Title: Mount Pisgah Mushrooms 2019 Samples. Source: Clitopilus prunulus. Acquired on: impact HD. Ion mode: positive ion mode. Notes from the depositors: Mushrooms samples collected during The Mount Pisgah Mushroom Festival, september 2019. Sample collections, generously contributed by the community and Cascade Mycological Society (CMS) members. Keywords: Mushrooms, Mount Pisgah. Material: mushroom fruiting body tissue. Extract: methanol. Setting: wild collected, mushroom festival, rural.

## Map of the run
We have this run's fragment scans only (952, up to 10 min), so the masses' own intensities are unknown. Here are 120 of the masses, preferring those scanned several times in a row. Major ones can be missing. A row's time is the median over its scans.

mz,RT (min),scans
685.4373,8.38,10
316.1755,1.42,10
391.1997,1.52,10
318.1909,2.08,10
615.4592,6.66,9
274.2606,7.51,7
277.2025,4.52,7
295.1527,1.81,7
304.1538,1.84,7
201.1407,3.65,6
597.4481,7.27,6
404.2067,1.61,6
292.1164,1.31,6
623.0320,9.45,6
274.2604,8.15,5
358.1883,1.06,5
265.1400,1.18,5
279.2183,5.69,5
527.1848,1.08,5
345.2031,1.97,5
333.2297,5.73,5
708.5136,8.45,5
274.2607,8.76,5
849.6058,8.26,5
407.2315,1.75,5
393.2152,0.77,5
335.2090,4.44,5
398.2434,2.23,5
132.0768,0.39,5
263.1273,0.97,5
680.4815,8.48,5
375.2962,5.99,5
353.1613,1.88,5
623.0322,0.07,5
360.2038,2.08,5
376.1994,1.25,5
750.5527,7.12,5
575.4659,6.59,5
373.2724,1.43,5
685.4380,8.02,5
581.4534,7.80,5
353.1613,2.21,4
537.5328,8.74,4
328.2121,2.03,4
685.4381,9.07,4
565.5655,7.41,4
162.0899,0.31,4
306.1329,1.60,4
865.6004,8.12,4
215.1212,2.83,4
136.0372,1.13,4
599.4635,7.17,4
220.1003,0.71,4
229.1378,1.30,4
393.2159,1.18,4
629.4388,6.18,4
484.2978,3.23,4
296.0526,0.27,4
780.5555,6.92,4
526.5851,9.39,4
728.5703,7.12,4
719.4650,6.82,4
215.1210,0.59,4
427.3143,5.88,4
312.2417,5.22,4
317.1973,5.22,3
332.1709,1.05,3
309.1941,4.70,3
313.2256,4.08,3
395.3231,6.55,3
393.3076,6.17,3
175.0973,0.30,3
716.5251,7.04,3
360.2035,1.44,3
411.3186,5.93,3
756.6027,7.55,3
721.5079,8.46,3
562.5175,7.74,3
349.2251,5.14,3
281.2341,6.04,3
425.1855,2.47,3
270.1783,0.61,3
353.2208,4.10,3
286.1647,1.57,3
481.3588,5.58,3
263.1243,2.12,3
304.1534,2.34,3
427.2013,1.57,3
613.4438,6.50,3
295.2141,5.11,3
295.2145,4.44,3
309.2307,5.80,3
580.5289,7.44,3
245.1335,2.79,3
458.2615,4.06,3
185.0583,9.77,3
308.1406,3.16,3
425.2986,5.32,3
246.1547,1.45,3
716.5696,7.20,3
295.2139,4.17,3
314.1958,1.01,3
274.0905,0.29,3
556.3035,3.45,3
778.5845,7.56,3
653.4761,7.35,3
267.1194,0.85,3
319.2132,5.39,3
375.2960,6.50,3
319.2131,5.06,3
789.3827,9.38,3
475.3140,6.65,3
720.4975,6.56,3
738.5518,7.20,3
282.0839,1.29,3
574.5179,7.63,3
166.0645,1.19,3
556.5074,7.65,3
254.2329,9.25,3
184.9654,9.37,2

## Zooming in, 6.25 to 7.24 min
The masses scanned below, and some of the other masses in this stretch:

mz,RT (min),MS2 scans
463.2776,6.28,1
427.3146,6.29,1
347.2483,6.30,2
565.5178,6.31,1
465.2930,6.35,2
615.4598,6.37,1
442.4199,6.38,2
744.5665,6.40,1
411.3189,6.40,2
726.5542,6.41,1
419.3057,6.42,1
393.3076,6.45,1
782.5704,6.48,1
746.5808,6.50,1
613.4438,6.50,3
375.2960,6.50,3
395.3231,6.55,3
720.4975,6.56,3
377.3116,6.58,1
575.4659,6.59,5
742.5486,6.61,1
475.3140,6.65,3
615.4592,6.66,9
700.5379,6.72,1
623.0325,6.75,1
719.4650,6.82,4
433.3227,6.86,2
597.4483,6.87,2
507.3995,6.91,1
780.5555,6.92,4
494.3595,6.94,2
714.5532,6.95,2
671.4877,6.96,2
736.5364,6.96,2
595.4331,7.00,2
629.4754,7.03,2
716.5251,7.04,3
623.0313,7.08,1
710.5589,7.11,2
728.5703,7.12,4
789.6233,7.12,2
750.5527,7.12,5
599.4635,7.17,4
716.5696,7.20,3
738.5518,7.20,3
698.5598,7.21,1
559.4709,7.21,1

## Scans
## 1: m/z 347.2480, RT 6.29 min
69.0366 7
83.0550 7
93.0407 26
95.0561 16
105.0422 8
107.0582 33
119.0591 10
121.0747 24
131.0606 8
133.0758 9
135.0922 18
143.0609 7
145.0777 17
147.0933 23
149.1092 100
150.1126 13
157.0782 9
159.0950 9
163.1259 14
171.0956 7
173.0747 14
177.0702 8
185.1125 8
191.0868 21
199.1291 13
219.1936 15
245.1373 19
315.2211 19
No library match. No confident formula. Neutral losses: CH4O to 315.2211. Fragments with one fitting formula: 133.0758 C8H9N2+, 131.0606 C8H7N2+.

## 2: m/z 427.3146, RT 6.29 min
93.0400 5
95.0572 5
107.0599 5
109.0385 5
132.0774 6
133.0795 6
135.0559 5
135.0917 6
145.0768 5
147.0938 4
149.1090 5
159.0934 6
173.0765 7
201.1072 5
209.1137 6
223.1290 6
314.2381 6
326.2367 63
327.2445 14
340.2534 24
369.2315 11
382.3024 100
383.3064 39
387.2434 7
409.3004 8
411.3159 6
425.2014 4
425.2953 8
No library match. No confident formula. Fragments with one fitting formula: 135.0917 C8H11N2+, 107.0599 C6H7N2+.

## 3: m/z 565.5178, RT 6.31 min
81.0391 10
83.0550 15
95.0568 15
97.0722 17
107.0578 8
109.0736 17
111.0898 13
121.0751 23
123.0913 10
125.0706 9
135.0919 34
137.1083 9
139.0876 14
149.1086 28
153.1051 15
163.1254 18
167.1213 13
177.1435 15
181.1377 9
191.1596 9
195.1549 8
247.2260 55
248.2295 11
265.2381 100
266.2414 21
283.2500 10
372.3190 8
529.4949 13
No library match. No confident formula. Neutral losses: 2 H2O to 529.4949. Fragments with one fitting formula: 135.0919 C8H11N2+, 123.0913 C7H11N2+, 121.0751 C7H9N2+.

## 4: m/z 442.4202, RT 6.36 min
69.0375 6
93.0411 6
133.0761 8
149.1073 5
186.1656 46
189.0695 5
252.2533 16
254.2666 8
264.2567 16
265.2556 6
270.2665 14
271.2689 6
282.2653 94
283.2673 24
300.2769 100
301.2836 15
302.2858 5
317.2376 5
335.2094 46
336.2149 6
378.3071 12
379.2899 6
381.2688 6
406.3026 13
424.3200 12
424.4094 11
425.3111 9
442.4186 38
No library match. No confident formula. Neutral losses: H2O to 424.4094. Fragments with one fitting formula: 149.1073 C9H13N2+, 133.0761 C8H9N2+.

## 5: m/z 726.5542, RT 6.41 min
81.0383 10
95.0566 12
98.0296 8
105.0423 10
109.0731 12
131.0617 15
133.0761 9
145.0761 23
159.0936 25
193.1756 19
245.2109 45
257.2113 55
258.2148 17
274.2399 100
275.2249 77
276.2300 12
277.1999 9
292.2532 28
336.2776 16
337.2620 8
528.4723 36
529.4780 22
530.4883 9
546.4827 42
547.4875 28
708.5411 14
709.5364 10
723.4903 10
Best ion formula, uncertain: C41H76NO9+. A better scan would help confirm this.

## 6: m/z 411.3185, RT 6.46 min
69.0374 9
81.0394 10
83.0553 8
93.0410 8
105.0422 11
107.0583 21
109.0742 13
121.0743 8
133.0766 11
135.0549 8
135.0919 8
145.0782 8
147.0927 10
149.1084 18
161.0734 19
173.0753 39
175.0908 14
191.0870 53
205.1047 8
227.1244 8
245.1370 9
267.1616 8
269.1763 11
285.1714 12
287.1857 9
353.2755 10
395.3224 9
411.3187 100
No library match. No confident formula. Fragments with one fitting formula: 135.0919 C8H11N2+.

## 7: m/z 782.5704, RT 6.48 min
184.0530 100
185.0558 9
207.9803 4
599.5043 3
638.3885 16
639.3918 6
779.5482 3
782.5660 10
Best ion formula, uncertain: C44H81NO8P+. Another ion of the same compound would help confirm this.

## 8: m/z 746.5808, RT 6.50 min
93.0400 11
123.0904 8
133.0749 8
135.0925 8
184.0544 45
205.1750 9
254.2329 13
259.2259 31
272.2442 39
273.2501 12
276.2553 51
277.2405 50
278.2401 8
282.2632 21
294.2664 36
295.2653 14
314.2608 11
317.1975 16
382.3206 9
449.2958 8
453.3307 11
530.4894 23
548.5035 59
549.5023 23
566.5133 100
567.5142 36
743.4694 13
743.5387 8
Best ion formula, uncertain: C41H80NO10+.

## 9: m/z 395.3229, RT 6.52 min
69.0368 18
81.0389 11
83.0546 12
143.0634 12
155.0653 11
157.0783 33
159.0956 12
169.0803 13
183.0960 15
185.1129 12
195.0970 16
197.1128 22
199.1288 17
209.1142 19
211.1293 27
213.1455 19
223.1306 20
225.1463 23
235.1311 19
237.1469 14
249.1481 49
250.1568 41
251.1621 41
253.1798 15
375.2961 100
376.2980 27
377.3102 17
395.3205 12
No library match. No confident formula. Neutral losses: H2O to 377.3102.

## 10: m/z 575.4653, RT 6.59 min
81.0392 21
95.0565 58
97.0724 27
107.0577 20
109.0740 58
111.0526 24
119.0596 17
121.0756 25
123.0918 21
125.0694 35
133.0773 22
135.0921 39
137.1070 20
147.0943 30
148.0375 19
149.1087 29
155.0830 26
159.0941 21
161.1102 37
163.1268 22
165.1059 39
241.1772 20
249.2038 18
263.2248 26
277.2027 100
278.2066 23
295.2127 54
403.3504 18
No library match. No confident formula. Fragments with one fitting formula: 137.1070 C8H13N2+, 135.0921 C8H11N2+, 123.0918 C7H11N2+, 121.0756 C7H9N2+, 119.0596 C7H7N2+.

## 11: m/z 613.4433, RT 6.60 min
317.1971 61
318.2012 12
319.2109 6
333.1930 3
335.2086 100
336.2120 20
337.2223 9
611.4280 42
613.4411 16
Best ion formula, uncertain: C36H62NaO6+. A better scan would help confirm this.

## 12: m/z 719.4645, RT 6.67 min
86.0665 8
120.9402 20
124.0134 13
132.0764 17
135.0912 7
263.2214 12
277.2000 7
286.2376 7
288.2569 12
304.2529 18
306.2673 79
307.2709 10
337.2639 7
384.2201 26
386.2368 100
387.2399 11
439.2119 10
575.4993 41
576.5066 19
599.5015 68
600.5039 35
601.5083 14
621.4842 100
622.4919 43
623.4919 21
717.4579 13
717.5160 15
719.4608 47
C39H69NaO8P+; most likely C39H69O8P as [M+Na]+. No structure assigned. Likely class: Glycerophospholipids.

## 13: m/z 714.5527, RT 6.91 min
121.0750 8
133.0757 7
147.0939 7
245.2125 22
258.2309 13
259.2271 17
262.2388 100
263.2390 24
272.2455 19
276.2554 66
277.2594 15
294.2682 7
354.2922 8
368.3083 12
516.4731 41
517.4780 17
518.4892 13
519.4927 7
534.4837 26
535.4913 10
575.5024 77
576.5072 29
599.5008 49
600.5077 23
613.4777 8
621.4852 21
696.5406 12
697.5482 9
A weak lead: HexCer 34:2;O3, C40H75NO9, [M+H]+.

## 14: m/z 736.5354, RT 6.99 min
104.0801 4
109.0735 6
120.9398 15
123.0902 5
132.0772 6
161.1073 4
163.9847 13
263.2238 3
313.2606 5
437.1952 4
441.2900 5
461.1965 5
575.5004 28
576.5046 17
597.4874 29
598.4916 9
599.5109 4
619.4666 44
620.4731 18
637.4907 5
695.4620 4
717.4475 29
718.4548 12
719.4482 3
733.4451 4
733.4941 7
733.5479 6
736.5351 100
Comes out with scan 13, and the two masses fit one molecule, C40H75NO9, as [M+H]+ there and [M+Na]+ here. A weak lead: HexCer 34:2;O3, C40H75NO9, [M+Na]+. Another ion of the same compound would help confirm this.

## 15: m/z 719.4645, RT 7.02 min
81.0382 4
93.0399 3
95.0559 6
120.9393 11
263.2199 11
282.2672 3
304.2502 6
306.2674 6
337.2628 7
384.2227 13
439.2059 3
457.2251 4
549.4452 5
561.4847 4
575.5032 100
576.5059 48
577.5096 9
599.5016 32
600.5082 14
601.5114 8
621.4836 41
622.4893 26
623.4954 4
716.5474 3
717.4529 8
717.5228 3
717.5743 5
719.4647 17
C39H69NaO8P+; most likely C39H69O8P as [M+Na]+. No structure assigned. Likely class: Glycerophospholipids. A better scan would help confirm this.

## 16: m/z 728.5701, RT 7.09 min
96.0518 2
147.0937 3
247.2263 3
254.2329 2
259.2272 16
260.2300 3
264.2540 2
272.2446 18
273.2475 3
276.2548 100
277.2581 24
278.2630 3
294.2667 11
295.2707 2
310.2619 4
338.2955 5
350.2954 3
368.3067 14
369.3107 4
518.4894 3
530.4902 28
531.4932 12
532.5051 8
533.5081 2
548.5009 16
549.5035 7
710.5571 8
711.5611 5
A weak lead: HexCer 35:2;O3, C41H77NO9, [M+H]+. A better scan would help confirm this.

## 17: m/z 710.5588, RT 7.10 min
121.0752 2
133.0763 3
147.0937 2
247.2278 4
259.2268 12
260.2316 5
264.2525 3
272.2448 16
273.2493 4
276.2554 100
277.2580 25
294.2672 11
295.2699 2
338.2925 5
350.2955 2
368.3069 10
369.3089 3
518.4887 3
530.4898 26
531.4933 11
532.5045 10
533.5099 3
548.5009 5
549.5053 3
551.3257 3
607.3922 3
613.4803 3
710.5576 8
Elutes with scan 16, and together they fit one molecule, C41H77NO9, as [M+H]+ there and [M+H-H2O]+ here. The ion is then C41H76NO8+.

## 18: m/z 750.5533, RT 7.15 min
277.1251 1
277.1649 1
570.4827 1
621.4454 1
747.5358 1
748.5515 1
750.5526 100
Appears at about the same time as scan 16, and together they fit one molecule, C41H77NO9, as [M+H]+ there and [M+Na]+ here. That would make the ion C41H77NNaO9+.

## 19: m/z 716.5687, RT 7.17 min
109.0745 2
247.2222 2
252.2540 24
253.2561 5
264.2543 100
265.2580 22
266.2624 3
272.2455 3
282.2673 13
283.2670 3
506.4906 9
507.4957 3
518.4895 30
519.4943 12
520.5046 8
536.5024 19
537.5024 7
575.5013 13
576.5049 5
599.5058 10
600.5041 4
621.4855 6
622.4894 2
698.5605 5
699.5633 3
Best ion formula, uncertain: C40H78NO9+. A better scan would help confirm this. Some main peaks are unassigned, so the spectrum may be mixed.

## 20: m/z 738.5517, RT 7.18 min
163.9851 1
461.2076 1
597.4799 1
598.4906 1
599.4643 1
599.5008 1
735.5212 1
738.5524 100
Best ion formula, uncertain: C40H77NNaO9+. Another ion of the same compound would help confirm this.

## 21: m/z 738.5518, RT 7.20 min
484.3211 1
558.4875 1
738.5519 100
Best ion formula, uncertain: C40H77NNaO9+. Another ion of the same compound would help confirm this.

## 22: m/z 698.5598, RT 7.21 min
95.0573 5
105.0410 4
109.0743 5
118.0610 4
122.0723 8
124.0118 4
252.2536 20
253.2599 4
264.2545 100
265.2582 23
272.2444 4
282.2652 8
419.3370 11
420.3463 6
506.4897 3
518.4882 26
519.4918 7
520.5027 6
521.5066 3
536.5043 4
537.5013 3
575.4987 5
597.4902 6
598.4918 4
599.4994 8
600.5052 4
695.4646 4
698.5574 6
Best ion formula, uncertain: C40H76NO8+. Another ion of the same compound would help confirm this. Some main peaks are unassigned, so the spectrum may be mixed.

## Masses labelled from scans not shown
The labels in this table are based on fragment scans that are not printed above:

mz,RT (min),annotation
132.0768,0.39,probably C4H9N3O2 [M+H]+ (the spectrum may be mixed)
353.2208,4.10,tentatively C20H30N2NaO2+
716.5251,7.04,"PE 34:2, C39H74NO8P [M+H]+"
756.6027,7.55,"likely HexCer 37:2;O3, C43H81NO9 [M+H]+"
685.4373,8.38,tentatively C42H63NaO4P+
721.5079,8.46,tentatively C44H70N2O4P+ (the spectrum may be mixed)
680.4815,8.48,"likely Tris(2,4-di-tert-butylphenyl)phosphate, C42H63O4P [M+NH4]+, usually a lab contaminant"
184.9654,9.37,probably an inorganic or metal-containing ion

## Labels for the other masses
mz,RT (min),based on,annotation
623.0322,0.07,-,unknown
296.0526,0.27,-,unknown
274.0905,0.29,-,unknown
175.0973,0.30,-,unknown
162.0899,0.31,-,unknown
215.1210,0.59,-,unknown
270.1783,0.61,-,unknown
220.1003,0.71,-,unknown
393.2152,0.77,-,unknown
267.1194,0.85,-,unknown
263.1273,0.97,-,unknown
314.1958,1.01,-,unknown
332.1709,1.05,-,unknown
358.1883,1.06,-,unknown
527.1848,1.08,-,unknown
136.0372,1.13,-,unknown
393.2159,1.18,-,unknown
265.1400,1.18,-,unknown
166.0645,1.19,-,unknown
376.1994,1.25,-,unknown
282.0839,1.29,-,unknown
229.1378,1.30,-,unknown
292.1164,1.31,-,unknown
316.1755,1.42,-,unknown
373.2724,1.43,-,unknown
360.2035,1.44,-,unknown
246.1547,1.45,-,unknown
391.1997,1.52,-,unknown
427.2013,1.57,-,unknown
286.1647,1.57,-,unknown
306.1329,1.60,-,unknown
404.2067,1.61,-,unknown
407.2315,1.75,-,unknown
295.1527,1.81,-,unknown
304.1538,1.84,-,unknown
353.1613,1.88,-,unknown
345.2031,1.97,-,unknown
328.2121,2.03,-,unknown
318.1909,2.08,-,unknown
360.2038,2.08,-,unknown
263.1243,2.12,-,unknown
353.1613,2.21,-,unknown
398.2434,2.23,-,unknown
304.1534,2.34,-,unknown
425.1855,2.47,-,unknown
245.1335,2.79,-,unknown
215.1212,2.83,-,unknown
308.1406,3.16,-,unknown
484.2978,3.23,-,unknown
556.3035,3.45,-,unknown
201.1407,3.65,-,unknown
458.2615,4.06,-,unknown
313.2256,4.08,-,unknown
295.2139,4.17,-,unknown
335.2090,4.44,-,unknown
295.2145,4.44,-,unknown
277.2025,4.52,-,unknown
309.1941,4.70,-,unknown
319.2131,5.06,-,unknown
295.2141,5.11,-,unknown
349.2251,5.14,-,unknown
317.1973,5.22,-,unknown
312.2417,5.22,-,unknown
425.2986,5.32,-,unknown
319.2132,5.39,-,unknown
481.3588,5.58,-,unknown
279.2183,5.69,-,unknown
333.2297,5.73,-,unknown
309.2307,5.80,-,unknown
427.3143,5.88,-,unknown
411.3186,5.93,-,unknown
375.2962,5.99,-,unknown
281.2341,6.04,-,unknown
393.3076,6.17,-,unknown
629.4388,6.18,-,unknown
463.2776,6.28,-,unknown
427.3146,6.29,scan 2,unknown
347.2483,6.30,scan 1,unknown
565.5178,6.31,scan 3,unknown
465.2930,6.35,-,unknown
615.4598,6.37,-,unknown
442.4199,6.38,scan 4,unknown
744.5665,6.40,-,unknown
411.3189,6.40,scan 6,unknown
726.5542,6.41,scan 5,tentatively C41H76NO9+
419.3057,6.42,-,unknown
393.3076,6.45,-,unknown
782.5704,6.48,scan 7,tentatively C44H81NO8P+
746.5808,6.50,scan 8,tentatively C41H80NO10+
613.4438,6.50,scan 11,tentatively C36H62NaO6+
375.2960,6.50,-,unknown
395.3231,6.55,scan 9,unknown
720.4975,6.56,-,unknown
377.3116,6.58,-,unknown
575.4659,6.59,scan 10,unknown
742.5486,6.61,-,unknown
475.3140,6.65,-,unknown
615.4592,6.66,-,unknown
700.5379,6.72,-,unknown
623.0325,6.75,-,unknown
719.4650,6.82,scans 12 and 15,probably C39H69O8P [M+Na]+
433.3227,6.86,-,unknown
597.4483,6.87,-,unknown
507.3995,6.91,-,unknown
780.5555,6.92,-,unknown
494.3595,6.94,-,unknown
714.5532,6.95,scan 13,"tentatively HexCer 34:2;O3, C40H75NO9 [M+H]+"
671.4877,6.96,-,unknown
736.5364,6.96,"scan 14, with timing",probably [M+Na]+ of the molecule that gives 714.5532 (tentatively HexCer 34:2;O3)
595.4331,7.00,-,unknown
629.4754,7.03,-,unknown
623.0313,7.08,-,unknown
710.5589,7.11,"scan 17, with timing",probably [M+H-H2O]+ of the molecule that gives 728.5703 (tentatively HexCer 35:2;O3)
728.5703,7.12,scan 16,"tentatively HexCer 35:2;O3, C41H77NO9 [M+H]+"
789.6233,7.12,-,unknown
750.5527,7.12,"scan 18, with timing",probably [M+Na]+ of the molecule that gives 728.5703 (tentatively HexCer 35:2;O3)
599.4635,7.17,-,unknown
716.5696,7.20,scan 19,tentatively C40H78NO9+ (the spectrum may be mixed)
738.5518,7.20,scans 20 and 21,tentatively C40H77NNaO9+
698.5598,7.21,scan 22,tentatively C40H76NO8+ (the spectrum may be mixed)
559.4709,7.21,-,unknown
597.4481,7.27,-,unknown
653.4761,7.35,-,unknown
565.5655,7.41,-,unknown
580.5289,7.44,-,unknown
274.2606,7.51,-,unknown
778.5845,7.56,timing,probably [M+Na]+ of the molecule that gives 756.6027 (likely HexCer 37:2;O3)
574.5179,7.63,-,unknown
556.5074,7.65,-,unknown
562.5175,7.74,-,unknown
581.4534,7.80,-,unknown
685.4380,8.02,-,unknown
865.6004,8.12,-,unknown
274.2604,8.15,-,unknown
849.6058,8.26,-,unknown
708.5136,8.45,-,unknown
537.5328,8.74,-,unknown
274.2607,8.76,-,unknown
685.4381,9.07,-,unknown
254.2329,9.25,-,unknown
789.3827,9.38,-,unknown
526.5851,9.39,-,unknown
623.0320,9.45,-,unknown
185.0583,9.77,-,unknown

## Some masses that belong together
- At 6.95 min, 2 masses probably come from one molecule, tentatively HexCer 34:2;O3 (C40H75NO9): 714.5532 [M+H]+ and 736.5364 [M+Na]+.
- At 7.12 min, 3 masses probably come from one molecule, tentatively HexCer 35:2;O3 (C41H77NO9): 728.5703 [M+H]+, 750.5527 [M+Na]+ and 710.5589 [M+H-H2O]+.
- At 7.55 min, 2 masses probably come from one molecule, likely HexCer 37:2;O3 (C43H81NO9): 756.6027 [M+H]+ and 778.5845 [M+Na]+.